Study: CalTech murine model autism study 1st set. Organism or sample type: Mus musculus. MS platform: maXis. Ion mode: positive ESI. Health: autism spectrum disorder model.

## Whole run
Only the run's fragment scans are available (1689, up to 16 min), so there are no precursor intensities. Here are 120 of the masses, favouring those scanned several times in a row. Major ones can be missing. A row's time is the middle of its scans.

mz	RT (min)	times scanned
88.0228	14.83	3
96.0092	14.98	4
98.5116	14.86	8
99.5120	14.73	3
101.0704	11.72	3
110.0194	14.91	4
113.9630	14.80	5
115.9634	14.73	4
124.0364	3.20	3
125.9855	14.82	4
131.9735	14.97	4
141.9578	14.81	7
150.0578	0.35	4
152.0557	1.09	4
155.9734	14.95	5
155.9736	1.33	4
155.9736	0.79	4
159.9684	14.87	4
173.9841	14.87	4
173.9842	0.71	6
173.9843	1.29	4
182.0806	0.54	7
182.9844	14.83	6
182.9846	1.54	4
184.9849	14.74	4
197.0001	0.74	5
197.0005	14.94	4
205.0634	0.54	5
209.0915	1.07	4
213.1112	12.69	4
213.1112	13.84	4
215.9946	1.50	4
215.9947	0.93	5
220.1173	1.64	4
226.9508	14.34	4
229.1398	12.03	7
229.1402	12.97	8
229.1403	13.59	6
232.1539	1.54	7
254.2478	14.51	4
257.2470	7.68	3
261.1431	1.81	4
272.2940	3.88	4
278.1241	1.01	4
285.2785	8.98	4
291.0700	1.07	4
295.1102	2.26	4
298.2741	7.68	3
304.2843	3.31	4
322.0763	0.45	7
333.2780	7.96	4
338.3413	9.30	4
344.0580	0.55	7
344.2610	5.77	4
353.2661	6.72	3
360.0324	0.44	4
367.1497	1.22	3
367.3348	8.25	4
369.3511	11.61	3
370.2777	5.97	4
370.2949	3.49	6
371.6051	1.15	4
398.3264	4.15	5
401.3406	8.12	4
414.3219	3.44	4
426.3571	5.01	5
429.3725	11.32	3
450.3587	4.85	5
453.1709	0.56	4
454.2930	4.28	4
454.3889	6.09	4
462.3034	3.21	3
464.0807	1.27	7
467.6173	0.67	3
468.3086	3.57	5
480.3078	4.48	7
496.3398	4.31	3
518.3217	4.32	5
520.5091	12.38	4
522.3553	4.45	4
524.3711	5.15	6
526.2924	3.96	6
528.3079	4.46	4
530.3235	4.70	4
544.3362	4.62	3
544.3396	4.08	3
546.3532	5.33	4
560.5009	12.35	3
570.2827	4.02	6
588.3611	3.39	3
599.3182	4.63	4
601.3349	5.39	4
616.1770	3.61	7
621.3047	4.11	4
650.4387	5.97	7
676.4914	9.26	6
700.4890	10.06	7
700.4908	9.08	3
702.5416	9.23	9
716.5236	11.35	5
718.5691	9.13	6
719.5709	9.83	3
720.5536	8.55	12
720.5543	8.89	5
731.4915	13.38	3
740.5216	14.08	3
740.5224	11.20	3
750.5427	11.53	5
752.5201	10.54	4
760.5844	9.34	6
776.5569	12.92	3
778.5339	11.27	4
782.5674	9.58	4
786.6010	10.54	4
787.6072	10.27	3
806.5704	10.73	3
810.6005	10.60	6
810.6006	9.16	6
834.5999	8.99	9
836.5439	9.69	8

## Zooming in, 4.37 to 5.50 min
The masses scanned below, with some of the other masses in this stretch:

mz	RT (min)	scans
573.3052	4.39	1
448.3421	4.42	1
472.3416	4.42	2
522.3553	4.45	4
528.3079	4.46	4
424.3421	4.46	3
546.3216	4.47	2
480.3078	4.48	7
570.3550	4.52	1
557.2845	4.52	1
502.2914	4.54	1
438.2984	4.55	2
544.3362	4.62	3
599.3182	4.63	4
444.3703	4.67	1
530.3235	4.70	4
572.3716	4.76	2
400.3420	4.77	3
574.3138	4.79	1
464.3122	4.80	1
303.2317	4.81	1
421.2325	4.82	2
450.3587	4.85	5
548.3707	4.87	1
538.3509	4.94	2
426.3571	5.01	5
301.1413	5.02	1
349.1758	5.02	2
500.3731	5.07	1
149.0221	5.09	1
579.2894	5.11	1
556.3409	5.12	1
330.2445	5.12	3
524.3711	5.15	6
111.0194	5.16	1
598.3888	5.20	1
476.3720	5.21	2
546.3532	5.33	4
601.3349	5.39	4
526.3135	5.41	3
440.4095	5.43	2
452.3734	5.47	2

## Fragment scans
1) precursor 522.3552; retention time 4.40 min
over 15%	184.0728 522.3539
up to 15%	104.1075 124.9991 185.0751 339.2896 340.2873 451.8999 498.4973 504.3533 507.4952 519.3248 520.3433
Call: Ion formula C26H53NO7P+; adduct and structure open. (p = 1.00). Likely class: Glycerophospholipids.
Assigned peaks: m/z 124.9991 C2H6O4P+; m/z 184.0728 C5H15NO4P+; m/z 339.2896 C21H39O3+; m/z 522.3539 C26H53NO7P+ (precursor)

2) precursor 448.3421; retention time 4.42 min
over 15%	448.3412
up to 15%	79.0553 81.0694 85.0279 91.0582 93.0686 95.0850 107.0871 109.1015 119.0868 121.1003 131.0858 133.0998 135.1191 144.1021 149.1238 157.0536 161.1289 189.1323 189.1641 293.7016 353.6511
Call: Ion formula C27H46NO4+; adduct and structure open. (p = 1.00). Likely class: Fatty Acyls.
Assigned peaks: m/z 81.0694 C6H9+; m/z 85.0279 C4H5O2+; m/z 95.0850 C7H11+; m/z 109.1015 C8H13+; m/z 121.1003 C9H13+; m/z 131.0858 C10H11+; m/z 133.0998 C10H13+; m/z 144.1021 C7H14NO2+; m/z 189.1641 C14H21+; m/z 448.3412 C27H46NO4+ (precursor)

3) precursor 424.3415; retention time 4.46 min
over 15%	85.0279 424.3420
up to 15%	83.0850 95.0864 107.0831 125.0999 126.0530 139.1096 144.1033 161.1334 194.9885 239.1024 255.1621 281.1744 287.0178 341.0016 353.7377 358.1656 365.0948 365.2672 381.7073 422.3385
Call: Ion formula C25H46NO4+; adduct and structure open. (p = 0.99).
Assigned peaks: m/z 83.0850 C6H11+; m/z 85.0279 C4H5O2+; m/z 281.1744 C16H25O4+; m/z 365.2672 C22H37O4+ (C3H9N lost); m/z 424.3420 C25H46NO4+ (precursor)

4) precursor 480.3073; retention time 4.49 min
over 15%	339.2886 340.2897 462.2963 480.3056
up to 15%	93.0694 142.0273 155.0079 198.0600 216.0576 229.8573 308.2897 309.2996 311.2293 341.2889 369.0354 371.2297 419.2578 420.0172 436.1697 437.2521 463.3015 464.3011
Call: Fragments are those of a lysophosphatidylethanolamine. Mass fits LPE 18:1, C23H46NO7P, as [M+H]+.
Assigned peaks: m/z 339.2886 C21H39O3+; m/z 462.2963 C23H45NO6P+ (H2O lost); m/z 480.3056 C23H47NO7P+ (precursor)

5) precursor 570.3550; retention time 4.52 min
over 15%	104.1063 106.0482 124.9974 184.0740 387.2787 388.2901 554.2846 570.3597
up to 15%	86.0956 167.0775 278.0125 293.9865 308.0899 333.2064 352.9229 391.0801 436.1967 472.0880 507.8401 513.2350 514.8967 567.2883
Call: Fragments are those of a lysophosphatidylcholine. Mass fits LPC 22:5, C30H52NO7P, as [M+H]+.
Assigned peaks: m/z 86.0956 C5H12N+; m/z 104.1063 C5H14NO+; m/z 333.2064 C20H29O4+; m/z 570.3597 C30H53NO7P+ (precursor)

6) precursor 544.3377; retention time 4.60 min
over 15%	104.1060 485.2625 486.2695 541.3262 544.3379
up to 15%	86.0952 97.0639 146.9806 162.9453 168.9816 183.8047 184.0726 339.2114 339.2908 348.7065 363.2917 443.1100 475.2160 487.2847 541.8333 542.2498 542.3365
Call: Likely formula C26H52NO7P ([M+Na]+, ion C26H52NNaO7P+). (p = 0.94). Likely class: Glycerophospholipids.
Assigned peaks: m/z 86.0952 C5H12N+; m/z 97.0639 C6H9O+; m/z 104.1060 C5H14NO+; m/z 146.9806 C2H5NaO4P+; m/z 339.2908 C24H37N+•; m/z 485.2625 C23H43NaO7P+ (C3H9N lost); m/z 544.3379 C26H52NNaO7P+ (precursor)

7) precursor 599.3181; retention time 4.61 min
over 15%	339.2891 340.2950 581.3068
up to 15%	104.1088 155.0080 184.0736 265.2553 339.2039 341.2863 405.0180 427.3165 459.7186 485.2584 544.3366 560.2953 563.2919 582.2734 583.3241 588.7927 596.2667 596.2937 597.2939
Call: Tentatively the lipid LPI 18:1 (C27H51O12P, [M+H]+). (p = 0.64).
Assigned peaks: m/z 339.2891 C21H39O3+; m/z 427.3165 C21H48O6P+; m/z 581.3068 C27H50O11P+ (H2O lost)

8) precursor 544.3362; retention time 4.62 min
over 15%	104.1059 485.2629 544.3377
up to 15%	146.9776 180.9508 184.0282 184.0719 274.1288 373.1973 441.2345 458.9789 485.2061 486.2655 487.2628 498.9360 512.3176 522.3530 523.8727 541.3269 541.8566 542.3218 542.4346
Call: Likely the lipid LPC 18:1 (C26H52NO7P, [M+Na]+). (p = 0.74).
Assigned peaks: m/z 104.1059 C5H14NO+; m/z 180.9508 CH3NaO7P+; m/z 441.2345 C21H39NaO6P+; m/z 485.2629 C23H43NaO7P+ (C3H9N lost); m/z 544.3377 C26H52NNaO7P+ (precursor)

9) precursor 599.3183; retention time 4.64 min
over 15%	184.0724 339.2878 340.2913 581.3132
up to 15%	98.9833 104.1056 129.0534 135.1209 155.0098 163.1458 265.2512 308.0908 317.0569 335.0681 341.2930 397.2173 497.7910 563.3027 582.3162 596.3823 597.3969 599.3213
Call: Tentatively the lipid LPI 18:1 (C27H51O12P, [M+H]+). (p = 0.68).
Assigned peaks: m/z 98.9833 H4O4P+; m/z 155.0098 C3H8O5P+; m/z 265.2512 C18H33O+; m/z 339.2878 C21H39O3+; m/z 599.3213 C27H52O12P+ (precursor)

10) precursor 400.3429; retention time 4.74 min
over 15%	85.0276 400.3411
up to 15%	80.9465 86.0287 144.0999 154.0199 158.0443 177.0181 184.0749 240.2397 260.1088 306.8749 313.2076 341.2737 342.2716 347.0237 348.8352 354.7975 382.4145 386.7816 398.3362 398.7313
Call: Ion formula C23H46NO4+; adduct and structure open. This scan alone may not settle the call. (p = 0.94).
Assigned peaks: m/z 85.0276 C4H5O2+; m/z 400.3411 C23H46NO4+ (precursor)

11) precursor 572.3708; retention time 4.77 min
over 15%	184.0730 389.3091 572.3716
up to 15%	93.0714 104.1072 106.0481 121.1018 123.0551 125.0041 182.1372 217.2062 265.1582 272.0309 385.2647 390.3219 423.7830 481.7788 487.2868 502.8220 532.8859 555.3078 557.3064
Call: Level 3: LPC 22:4 | C30H54NO7P | [M+H]+.
Assigned peaks: m/z 104.1072 C5H14NO+; m/z 184.0730 C5H15NO4P+; m/z 265.1582 C19H21O+; m/z 272.0309 C10H11NO6P+; m/z 572.3716 C30H55NO7P+ (precursor)

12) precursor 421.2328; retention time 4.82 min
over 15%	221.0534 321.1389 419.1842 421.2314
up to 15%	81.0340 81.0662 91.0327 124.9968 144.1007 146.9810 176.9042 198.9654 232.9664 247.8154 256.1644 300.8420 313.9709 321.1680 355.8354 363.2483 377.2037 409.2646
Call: Tentatively Tri(butoxyethyl)phosphate, CCCCOCCOP(=O)(OCCOCCCC)OCCOCCCC (C18H39O7P, [M+Na]+).

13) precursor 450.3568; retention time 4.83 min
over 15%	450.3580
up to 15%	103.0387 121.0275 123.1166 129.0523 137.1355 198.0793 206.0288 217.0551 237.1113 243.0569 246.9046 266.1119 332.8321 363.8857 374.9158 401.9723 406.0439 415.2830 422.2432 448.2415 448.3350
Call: Tentative composition C27H48NO4+. This scan alone may not settle the call.

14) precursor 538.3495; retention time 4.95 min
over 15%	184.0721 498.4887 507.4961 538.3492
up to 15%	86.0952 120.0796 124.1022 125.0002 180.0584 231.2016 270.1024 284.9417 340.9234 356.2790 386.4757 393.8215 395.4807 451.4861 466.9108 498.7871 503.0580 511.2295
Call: Likely formula C26H52NO8P ([M+H]+, ion C26H53NO8P+). (p = 0.81). Likely class: Glycerophospholipids.
Assigned peaks: m/z 120.0796 C8H10N+; m/z 125.0002 C2H6O4P+; m/z 184.0721 C5H15NO4P+; m/z 356.2790 C20H38NO4+; m/z 538.3492 C26H53NO8P+ (precursor)

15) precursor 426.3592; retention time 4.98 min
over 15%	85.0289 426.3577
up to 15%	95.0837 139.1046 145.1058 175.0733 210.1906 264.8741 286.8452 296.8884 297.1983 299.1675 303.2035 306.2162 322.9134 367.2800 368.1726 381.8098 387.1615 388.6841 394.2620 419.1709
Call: Tentative composition C25H48NO4+. This scan alone may not settle the call.

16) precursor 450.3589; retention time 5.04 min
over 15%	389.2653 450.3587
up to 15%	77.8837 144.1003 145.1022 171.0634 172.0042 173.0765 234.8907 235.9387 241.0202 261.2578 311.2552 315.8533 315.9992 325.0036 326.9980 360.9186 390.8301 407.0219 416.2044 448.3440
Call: Tentative composition C27H48NO4+. This scan alone may not settle the call.

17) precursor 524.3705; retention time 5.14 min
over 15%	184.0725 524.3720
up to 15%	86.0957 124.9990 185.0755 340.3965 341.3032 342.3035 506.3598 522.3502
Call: Ion formula C26H55NO7P+; adduct and structure open. (p = 1.00). Likely class: Glycerophospholipids.
Assigned peaks: m/z 124.9990 C2H6O4P+; m/z 184.0725 C5H15NO4P+; m/z 341.3032 C21H41O3+; m/z 524.3720 C26H55NO7P+ (precursor)

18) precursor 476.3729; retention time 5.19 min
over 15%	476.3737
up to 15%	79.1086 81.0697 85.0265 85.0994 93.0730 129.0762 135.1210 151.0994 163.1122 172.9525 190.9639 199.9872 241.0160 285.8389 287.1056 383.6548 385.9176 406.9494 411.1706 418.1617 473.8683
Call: Tentative composition C29H50NO4+. This scan alone may not settle the call.

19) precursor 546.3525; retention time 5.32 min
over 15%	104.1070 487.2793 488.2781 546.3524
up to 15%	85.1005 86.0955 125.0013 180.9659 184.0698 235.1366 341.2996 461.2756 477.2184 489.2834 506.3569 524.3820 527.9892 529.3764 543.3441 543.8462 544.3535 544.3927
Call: Likely the lipid LPC 18:0 (C26H54NO7P, [M+Na]+). (p = 0.82).
Assigned peaks: m/z 85.1005 C6H13+; m/z 86.0955 C5H12N+; m/z 104.1070 C5H14NO+; m/z 487.2793 C23H45NaO7P+ (C3H9N lost); m/z 546.3524 C26H54NNaO7P+ (precursor)

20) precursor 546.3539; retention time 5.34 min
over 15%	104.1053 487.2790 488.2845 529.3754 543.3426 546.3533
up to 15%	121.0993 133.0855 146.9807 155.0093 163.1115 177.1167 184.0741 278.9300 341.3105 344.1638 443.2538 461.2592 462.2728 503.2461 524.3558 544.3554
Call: Ion formula C26H54NNaO7P+; adduct and structure open. This scan alone may not settle the call.

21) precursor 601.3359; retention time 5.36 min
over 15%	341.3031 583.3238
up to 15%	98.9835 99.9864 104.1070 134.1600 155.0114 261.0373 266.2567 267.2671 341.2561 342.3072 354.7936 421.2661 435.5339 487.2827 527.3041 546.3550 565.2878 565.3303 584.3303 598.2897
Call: Likely the lipid LPI 18:0 (C27H53O12P, [M+H]+). (p = 0.89).
Assigned peaks: m/z 98.9835 H4O4P+; m/z 267.2671 C18H35O+; m/z 341.3031 C21H41O3+; m/z 583.3238 C27H52O11P+ (H2O lost)

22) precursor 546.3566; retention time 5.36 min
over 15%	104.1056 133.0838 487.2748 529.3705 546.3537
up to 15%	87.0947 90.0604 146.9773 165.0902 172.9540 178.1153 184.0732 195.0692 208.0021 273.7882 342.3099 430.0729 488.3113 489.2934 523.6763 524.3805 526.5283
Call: Tentative composition C28H53NO7P+. This scan alone may not settle the call.

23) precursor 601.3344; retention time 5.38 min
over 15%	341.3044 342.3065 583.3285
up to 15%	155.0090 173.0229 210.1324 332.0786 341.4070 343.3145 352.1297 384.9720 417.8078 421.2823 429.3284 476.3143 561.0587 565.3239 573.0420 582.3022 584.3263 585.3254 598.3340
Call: Tentatively the lipid LPI 18:0 (C27H53O12P, [M+H]+). This scan alone may not settle the call. (p = 0.69).
Assigned peaks: m/z 155.0090 C3H8O5P+; m/z 341.3044 C21H41O3+

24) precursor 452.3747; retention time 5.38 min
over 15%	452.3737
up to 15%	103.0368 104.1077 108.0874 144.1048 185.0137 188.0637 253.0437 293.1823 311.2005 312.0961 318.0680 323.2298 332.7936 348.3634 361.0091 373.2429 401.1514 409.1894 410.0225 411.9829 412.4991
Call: Tentative composition C27H50NO4+. This scan alone may not settle the call.

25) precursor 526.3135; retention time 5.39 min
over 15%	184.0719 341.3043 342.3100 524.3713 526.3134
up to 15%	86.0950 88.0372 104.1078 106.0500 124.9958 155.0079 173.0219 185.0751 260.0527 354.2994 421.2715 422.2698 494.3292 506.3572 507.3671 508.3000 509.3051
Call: Tentative composition C24H49NO9P+. This scan alone may not settle the call. (p = 0.78).
Assigned peaks: m/z 106.0500 C3H8NO3+; m/z 184.0719 C5H15NO4P+; m/z 260.0527 C6H15NO8P+; m/z 341.3043 C21H41O3+; m/z 354.2994 C21H40NO3+; m/z 421.2715 C21H42O6P+; m/z 508.3000 C24H47NO8P+ (H2O lost); m/z 526.3134 C24H49NO9P+ (precursor)

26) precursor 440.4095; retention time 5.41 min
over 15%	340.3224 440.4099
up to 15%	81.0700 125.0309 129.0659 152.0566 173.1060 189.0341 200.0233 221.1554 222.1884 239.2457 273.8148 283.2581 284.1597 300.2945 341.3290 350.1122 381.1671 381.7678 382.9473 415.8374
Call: Tentative composition C27H54NO3+. This scan alone may not settle the call.

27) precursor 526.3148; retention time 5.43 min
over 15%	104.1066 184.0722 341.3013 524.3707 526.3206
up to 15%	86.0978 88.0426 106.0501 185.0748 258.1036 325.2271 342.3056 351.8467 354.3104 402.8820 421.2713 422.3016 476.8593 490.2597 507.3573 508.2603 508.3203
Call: Tentative composition C24H49NO9P+. This scan alone may not settle the call.

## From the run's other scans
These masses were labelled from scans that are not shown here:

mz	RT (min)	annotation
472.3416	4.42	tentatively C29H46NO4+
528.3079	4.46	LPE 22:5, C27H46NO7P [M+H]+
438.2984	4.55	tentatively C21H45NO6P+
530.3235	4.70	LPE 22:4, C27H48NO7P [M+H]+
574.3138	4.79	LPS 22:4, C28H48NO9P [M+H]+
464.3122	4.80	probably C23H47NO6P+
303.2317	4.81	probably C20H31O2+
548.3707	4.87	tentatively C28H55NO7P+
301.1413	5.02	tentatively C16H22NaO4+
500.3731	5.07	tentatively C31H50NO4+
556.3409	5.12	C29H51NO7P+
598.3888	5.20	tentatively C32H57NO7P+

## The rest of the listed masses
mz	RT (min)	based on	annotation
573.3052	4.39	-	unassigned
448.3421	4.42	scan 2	C27H46NO4+
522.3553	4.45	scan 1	C26H53NO7P+
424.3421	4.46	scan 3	C25H46NO4+
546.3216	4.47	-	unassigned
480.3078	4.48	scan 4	LPE 18:1, C23H46NO7P [M+H]+
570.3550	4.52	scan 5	LPC 22:5, C30H52NO7P [M+H]+
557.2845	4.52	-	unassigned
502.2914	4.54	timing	probably [M+Na]+ of the molecule that gives 480.3078 (LPE 18:1)
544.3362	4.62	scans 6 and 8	likely LPC 18:1, C26H52NO7P [M+Na]+
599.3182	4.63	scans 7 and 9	tentatively LPI 18:1, C27H51O12P [M+H]+
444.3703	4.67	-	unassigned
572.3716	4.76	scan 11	LPC 22:4, C30H54NO7P [M+H]+
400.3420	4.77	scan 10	probably C23H46NO4+
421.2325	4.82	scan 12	tentatively Tri(butoxyethyl)phosphate, C18H39O7P [M+Na]+, usually a lab contaminant
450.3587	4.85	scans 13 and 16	tentatively C27H48NO4+
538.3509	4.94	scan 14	probably C26H52NO8P [M+H]+
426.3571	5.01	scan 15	tentatively C25H48NO4+
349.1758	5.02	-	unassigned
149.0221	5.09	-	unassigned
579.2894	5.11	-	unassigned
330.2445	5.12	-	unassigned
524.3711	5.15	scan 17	C26H55NO7P+
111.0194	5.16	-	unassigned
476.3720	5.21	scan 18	tentatively C29H50NO4+
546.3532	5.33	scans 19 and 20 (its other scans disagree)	likely LPC 18:0, C26H54NO7P [M+Na]+
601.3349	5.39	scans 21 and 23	likely LPI 18:0, C27H53O12P [M+H]+
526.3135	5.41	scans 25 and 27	tentatively C24H49NO9P+
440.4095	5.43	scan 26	tentatively C27H54NO3+
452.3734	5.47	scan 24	tentatively C27H50NO4+

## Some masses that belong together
- At 4.48 min, 2 masses probably come from one molecule, LPE 18:1 (C23H46NO7P): 480.3078 [M+H]+ and 502.2914 [M+Na]+.